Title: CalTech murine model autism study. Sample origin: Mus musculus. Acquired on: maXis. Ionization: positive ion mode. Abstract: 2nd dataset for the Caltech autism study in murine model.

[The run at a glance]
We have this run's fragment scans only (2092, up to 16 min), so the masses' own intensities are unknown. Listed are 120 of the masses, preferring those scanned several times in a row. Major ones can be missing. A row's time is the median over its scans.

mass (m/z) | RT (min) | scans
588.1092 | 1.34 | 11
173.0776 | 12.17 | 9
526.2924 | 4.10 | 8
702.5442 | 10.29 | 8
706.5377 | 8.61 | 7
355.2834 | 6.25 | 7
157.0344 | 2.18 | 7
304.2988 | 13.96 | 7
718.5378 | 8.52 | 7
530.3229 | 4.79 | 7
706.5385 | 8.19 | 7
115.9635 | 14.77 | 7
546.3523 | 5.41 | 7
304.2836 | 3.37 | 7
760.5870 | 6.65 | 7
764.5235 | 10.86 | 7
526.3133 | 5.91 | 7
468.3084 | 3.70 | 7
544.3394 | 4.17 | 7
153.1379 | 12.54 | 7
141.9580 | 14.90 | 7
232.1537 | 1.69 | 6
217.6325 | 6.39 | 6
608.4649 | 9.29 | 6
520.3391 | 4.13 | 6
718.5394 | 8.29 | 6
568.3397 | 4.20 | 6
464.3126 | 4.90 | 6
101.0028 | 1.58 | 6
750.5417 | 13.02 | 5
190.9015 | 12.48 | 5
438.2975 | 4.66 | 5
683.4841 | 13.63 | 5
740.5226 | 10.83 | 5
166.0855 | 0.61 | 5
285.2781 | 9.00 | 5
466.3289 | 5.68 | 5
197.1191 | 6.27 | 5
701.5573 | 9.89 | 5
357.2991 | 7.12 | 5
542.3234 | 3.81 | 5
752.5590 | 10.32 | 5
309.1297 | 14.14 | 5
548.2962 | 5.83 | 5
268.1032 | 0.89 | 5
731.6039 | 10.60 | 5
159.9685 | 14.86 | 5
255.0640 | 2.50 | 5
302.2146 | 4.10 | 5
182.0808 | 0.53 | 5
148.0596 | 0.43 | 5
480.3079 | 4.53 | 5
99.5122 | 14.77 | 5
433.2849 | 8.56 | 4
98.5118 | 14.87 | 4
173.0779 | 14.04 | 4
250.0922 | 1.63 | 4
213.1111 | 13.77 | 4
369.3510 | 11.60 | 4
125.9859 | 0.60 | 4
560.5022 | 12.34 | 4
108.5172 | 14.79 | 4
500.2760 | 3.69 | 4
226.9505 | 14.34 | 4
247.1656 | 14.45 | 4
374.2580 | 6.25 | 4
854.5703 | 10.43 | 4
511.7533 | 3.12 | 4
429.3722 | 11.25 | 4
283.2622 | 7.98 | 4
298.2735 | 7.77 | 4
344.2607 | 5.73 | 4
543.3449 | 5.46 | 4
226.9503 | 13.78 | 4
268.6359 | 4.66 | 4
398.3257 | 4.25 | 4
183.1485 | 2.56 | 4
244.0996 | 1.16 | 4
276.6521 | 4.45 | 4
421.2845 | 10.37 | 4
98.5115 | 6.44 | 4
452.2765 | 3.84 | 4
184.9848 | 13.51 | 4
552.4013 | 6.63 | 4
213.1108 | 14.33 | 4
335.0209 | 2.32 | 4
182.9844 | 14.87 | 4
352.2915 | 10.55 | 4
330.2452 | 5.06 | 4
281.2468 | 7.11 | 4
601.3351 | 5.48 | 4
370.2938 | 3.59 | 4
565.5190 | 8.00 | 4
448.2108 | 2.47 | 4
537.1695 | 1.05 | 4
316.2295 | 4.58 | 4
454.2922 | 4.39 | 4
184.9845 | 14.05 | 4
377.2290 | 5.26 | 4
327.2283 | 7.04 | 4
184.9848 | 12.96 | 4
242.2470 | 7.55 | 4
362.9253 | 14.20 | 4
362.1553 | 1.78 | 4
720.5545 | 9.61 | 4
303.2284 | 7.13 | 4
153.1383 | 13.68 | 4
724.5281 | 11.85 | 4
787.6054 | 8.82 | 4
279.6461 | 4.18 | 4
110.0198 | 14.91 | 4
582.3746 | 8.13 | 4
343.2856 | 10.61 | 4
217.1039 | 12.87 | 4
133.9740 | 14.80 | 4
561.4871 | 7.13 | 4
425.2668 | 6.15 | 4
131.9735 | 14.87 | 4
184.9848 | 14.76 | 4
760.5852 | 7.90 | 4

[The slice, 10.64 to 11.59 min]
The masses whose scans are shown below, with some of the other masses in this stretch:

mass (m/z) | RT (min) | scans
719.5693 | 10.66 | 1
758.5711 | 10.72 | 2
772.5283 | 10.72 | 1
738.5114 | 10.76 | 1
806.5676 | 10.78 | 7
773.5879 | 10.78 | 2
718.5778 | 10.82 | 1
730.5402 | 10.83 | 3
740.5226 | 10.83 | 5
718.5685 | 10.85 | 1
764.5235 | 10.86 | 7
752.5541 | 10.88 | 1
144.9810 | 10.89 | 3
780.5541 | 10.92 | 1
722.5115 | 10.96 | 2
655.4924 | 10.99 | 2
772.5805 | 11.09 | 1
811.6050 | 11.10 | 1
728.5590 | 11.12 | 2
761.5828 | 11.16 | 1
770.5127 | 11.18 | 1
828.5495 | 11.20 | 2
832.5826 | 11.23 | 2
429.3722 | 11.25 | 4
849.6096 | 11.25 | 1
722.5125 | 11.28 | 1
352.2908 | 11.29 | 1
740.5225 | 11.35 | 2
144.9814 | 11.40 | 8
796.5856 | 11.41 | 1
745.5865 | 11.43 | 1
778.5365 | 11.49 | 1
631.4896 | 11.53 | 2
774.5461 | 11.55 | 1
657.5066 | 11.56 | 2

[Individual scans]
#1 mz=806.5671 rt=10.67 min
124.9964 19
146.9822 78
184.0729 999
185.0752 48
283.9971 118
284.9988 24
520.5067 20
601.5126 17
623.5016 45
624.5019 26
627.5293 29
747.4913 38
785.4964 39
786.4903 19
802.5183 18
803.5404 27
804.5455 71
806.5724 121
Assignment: Ion C46H81NO8P+, likely [M+H]+ of C46H80NO8P; structure open. (p = 0.85). Class: Glycerophospholipids. A better scan would help confirm this.
Peak assignments:
806.5724 = C46H81NO8P+ (precursor)
184.0729 = C5H15NO4P+

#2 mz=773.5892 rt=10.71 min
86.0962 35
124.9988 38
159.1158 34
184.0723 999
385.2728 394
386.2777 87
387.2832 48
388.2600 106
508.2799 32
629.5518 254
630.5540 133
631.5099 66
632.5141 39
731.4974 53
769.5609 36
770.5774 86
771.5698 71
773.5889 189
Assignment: Tentative composition C43H83NO8P+.

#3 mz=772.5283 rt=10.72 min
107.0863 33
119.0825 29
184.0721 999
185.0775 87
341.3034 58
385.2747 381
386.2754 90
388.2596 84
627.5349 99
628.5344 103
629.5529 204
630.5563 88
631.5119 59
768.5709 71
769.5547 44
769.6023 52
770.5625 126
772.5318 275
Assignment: Tentative composition C45H75NO7P+. (p = 0.82). Class: Glycerophospholipids.
Peak assignments:
772.5318 = C45H75NO7P+ (precursor)
629.5529 = C44H71NO+•
388.2596 = C20H39NO4P+
385.2747 = C28H35N+•
341.3034 = C21H41O3+
184.0721 = C5H15NO4P+

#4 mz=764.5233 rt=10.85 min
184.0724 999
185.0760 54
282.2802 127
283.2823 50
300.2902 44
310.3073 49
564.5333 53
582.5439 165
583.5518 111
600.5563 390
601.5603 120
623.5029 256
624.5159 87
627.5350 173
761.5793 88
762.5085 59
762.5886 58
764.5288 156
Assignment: Tentative composition C43H75NO8P+. (p = 0.59).
Peak assignments:
627.5350 = C41H71O4+ loss of C2H4NO4P
623.5029 = C41H67O4+ loss of C2H8NO4P
564.5333 = C36H70NO3+ loss of C7H5O5P
184.0724 = C5H15NO4P+

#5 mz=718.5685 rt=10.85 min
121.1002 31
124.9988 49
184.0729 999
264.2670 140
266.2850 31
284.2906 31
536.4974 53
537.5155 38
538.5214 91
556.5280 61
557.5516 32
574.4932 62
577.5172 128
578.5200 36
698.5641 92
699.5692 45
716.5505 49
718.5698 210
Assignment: Probably PC O-32:1, C40H80NO7P, as [M+H]+. (p = 0.87).
Peak assignments:
718.5698 = C40H81NO7P+ (precursor)
577.5172 = C37H69O4+
574.4932 = C33H69NO4P+ loss of C7H12O3
556.5280 = C34H70NO4+ loss of C6H11O3P
264.2670 = C18H34N+
184.0729 = C5H15NO4P+
124.9988 = C2H6O4P+

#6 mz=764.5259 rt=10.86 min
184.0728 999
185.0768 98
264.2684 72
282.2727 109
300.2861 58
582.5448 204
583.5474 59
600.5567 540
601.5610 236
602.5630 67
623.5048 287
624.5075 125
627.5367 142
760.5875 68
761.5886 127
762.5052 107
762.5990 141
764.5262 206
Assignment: Tentative composition C43H75NO8P+.

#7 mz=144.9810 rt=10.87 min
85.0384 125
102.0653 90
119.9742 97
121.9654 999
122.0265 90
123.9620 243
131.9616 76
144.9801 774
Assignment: Likely inorganic or metal-containing ion. (p = 0.80)

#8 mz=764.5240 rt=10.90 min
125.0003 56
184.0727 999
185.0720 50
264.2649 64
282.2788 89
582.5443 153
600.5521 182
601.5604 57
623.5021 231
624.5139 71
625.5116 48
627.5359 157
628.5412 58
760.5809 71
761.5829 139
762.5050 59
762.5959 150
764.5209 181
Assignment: Tentative composition C43H75NO8P+. (p = 0.59).
Peak assignments:
764.5209 = C43H75NO8P+ (precursor)
623.5021 = C41H67O4+ loss of C2H8NO4P
282.2788 = C18H36NO+
184.0727 = C5H15NO4P+
125.0003 = C2H6O4P+

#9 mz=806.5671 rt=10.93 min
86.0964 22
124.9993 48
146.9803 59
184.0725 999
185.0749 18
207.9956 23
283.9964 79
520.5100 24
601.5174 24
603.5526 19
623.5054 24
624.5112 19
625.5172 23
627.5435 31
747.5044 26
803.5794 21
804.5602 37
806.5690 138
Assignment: Ion C46H81NO8P+, likely [M+H]+ of C46H80NO8P; structure open. (p = 0.90). Class: Glycerophospholipids.
Peak assignments:
806.5690 = C46H81NO8P+ (precursor)
184.0725 = C5H15NO4P+
124.9993 = C2H6O4P+

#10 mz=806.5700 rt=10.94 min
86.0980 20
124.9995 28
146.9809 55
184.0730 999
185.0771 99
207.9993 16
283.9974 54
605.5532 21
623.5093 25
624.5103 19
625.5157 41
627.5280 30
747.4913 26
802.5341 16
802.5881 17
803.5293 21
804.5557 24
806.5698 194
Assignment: Ion C46H81NO8P+, likely [M+H]+ of C46H80NO8P; structure open. (p = 0.90). Class: Glycerophospholipids.
Peak assignments:
806.5698 = C46H81NO8P+ (precursor)
184.0730 = C5H15NO4P+

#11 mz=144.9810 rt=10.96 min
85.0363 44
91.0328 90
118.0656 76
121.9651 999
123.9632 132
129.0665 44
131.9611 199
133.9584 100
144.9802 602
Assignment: Likely inorganic or metal-containing ion. (p = 0.80)

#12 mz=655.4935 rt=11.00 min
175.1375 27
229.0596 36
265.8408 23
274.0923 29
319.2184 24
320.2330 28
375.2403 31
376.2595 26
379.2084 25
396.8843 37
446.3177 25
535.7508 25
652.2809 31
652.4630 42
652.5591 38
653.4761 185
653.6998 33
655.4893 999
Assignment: Tentative composition C41H67O6+.

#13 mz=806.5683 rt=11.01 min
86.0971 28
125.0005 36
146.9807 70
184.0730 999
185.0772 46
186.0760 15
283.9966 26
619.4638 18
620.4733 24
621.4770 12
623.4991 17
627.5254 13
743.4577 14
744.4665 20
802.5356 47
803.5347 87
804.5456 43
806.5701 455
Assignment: Ion C46H81NO8P+, likely [M+H]+ of C46H80NO8P; structure open. A better scan would help confirm this. (p = 0.88).
Peak assignments:
806.5701 = C46H81NO8P+ (precursor)
184.0730 = C5H15NO4P+

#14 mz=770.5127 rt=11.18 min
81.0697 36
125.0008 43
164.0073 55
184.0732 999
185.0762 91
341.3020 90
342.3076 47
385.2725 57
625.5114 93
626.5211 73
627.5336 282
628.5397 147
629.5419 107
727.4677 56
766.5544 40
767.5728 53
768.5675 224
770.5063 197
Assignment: A weak lead: PE O-40:10, C45H72NO7P, [M+H]+. A better scan would help confirm this. (p = 0.65).
Peak assignments:
770.5063 = C45H73NO7P+ (precursor)
727.4677 = C43H68O7P+ loss of C2H5N
627.5336 = C41H71O4+ loss of C4H2NO3P
385.2725 = C25H37O3+
341.3020 = C21H41O3+
184.0732 = C5H15NO4P+

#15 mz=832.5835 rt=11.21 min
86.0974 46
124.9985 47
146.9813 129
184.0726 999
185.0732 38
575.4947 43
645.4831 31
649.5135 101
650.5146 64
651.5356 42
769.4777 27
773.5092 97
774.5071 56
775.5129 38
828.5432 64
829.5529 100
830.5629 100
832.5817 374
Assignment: Tentative composition C46H84NNaO8P+. (p = 0.61).
Peak assignments:
832.5817 = C46H84NNaO8P+ (precursor)
773.5092 = C43H75NaO8P+ loss of C3H9N
146.9813 = C2H5NaO4P+

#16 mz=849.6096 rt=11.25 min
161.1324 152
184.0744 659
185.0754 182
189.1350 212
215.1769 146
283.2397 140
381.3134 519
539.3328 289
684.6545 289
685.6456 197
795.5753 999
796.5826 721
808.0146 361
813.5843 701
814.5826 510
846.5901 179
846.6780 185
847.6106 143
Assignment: Probably PC 40:7, C48H82NO8P, as [M+NH4]+. (p = 0.75).
Peak assignments:
813.5843 = C48H82N2O6P+ loss of 2 H2O
796.5826 = C45H83NO8P+ loss of C3H3N
795.5753 = C48H80N2O5P+ loss of 3 H2O
685.6456 = C46H85O3+ loss of C2HN2O5P
381.3134 = C27H41O+
283.2397 = C21H31+
161.1324 = C12H17+

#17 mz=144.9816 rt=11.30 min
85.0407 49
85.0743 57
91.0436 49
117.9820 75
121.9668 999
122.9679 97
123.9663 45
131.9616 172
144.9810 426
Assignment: Likely inorganic or metal-containing ion. (p = 0.80)

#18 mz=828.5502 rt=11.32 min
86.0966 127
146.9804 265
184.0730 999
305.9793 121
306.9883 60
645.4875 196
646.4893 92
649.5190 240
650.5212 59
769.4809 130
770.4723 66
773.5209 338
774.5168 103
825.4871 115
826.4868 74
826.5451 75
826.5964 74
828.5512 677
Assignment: Probably PC 40:9, C48H78NO8P, as [M+H]+. (p = 0.75).
Peak assignments:
828.5512 = C48H79NO8P+ (precursor)
774.5168 = C48H73NO5P+ loss of 3 H2O
770.4723 = C44H69NO8P+ loss of C4H10
769.4809 = C45H70O8P+ loss of C3H9N
184.0730 = C5H15NO4P+
86.0966 = C5H12N+

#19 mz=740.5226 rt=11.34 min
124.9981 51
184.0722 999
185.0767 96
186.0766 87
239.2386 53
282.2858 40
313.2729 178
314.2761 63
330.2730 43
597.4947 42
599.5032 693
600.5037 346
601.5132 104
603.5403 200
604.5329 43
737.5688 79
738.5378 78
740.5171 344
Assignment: The ion is C41H75NO8P+. (p = 0.96). Class: Glycerophospholipids. A better scan would help confirm this.
Peak assignments:
740.5171 = C41H75NO8P+ (precursor)
599.5032 = C39H67O4+ loss of C2H8NO4P
313.2729 = C19H37O3+
184.0722 = C5H15NO4P+

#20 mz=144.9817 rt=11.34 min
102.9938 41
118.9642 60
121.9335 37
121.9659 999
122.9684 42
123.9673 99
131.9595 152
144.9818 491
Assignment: Likely inorganic or metal-containing ion. (p = 0.80)

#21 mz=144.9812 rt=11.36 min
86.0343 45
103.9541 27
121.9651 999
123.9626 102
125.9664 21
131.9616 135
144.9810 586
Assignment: Likely inorganic or metal-containing ion. (p = 0.80)

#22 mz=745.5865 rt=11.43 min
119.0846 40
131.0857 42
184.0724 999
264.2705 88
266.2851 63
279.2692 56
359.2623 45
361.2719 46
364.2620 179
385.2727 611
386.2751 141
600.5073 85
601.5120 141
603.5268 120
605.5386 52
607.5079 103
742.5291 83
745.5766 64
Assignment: Ion C41H82N2O7P+, likely [M+H]+ of C41H81N2O7P; structure open. (p = 0.75).
Peak assignments:
745.5766 = C41H82N2O7P+ (precursor)
607.5079 = C37H70NO3P+•
600.5073 = C35H71NO4P+ loss of C6H11NO3
385.2727 = C25H37O3+
364.2620 = C25H34NO+
361.2719 = C23H37O3+
184.0724 = C5H15NO4P+
131.0857 = C10H11+
119.0846 = C9H11+

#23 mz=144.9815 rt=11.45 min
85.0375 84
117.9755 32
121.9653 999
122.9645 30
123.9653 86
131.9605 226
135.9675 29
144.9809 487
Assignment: Likely inorganic or metal-containing ion. (p = 0.80)

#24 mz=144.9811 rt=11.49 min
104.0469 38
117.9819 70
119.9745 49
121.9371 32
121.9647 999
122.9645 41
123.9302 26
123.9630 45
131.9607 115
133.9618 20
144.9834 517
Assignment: Likely inorganic or metal-containing ion. (p = 0.80)

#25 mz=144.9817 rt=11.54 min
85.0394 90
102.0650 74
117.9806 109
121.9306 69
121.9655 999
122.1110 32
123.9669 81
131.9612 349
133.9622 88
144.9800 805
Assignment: Likely inorganic or metal-containing ion. (p = 0.80)

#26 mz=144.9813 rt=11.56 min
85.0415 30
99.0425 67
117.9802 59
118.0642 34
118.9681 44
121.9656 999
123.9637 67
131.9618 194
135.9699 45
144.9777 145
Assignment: Likely inorganic or metal-containing ion. (p = 0.80)

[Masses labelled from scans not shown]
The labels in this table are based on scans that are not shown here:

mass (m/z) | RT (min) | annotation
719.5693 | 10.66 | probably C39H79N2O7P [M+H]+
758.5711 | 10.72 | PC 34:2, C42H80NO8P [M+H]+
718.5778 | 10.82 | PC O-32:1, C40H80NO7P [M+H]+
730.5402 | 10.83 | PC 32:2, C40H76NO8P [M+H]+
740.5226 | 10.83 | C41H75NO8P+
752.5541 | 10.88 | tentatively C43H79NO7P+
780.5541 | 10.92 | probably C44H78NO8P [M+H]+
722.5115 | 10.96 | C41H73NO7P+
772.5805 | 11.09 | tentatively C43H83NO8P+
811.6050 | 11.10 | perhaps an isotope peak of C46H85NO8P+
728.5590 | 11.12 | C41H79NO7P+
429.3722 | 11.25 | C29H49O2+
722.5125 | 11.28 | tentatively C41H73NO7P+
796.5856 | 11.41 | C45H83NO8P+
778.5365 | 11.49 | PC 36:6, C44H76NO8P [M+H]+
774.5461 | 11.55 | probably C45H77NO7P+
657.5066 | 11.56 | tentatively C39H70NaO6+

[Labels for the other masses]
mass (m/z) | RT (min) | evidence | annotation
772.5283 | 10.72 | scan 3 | tentatively C45H75NO7P+
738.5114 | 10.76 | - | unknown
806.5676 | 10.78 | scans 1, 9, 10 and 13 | probably C46H80NO8P [M+H]+
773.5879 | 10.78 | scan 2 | perhaps an isotope peak of C43H83NO8P+
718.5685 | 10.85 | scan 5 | likely PC O-32:1, C40H80NO7P [M+H]+
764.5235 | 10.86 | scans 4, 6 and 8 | tentatively C43H75NO8P+
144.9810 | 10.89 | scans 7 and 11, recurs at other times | probably an inorganic or metal-containing ion (perhaps background, or a peak's tail)
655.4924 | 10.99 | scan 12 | tentatively C41H67O6+
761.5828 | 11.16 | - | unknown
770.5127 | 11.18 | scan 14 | tentatively PE O-40:10, C45H72NO7P [M+H]+
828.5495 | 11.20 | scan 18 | likely PC 40:9, C48H78NO8P [M+H]+
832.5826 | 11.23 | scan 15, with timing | tentatively C46H84NNaO8P+, though it may just be [M+H]+ of the molecule that gives 849.6096 (likely PC 40:7)
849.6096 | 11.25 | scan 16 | likely PC 40:7, C48H82NO8P [M+NH4]+
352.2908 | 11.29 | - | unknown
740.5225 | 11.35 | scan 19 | probably C41H75NO8P+
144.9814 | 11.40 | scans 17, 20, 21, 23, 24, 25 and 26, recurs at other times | probably an inorganic or metal-containing ion (perhaps background, or a peak's tail)
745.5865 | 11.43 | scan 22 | probably C41H81N2O7P [M+H]+
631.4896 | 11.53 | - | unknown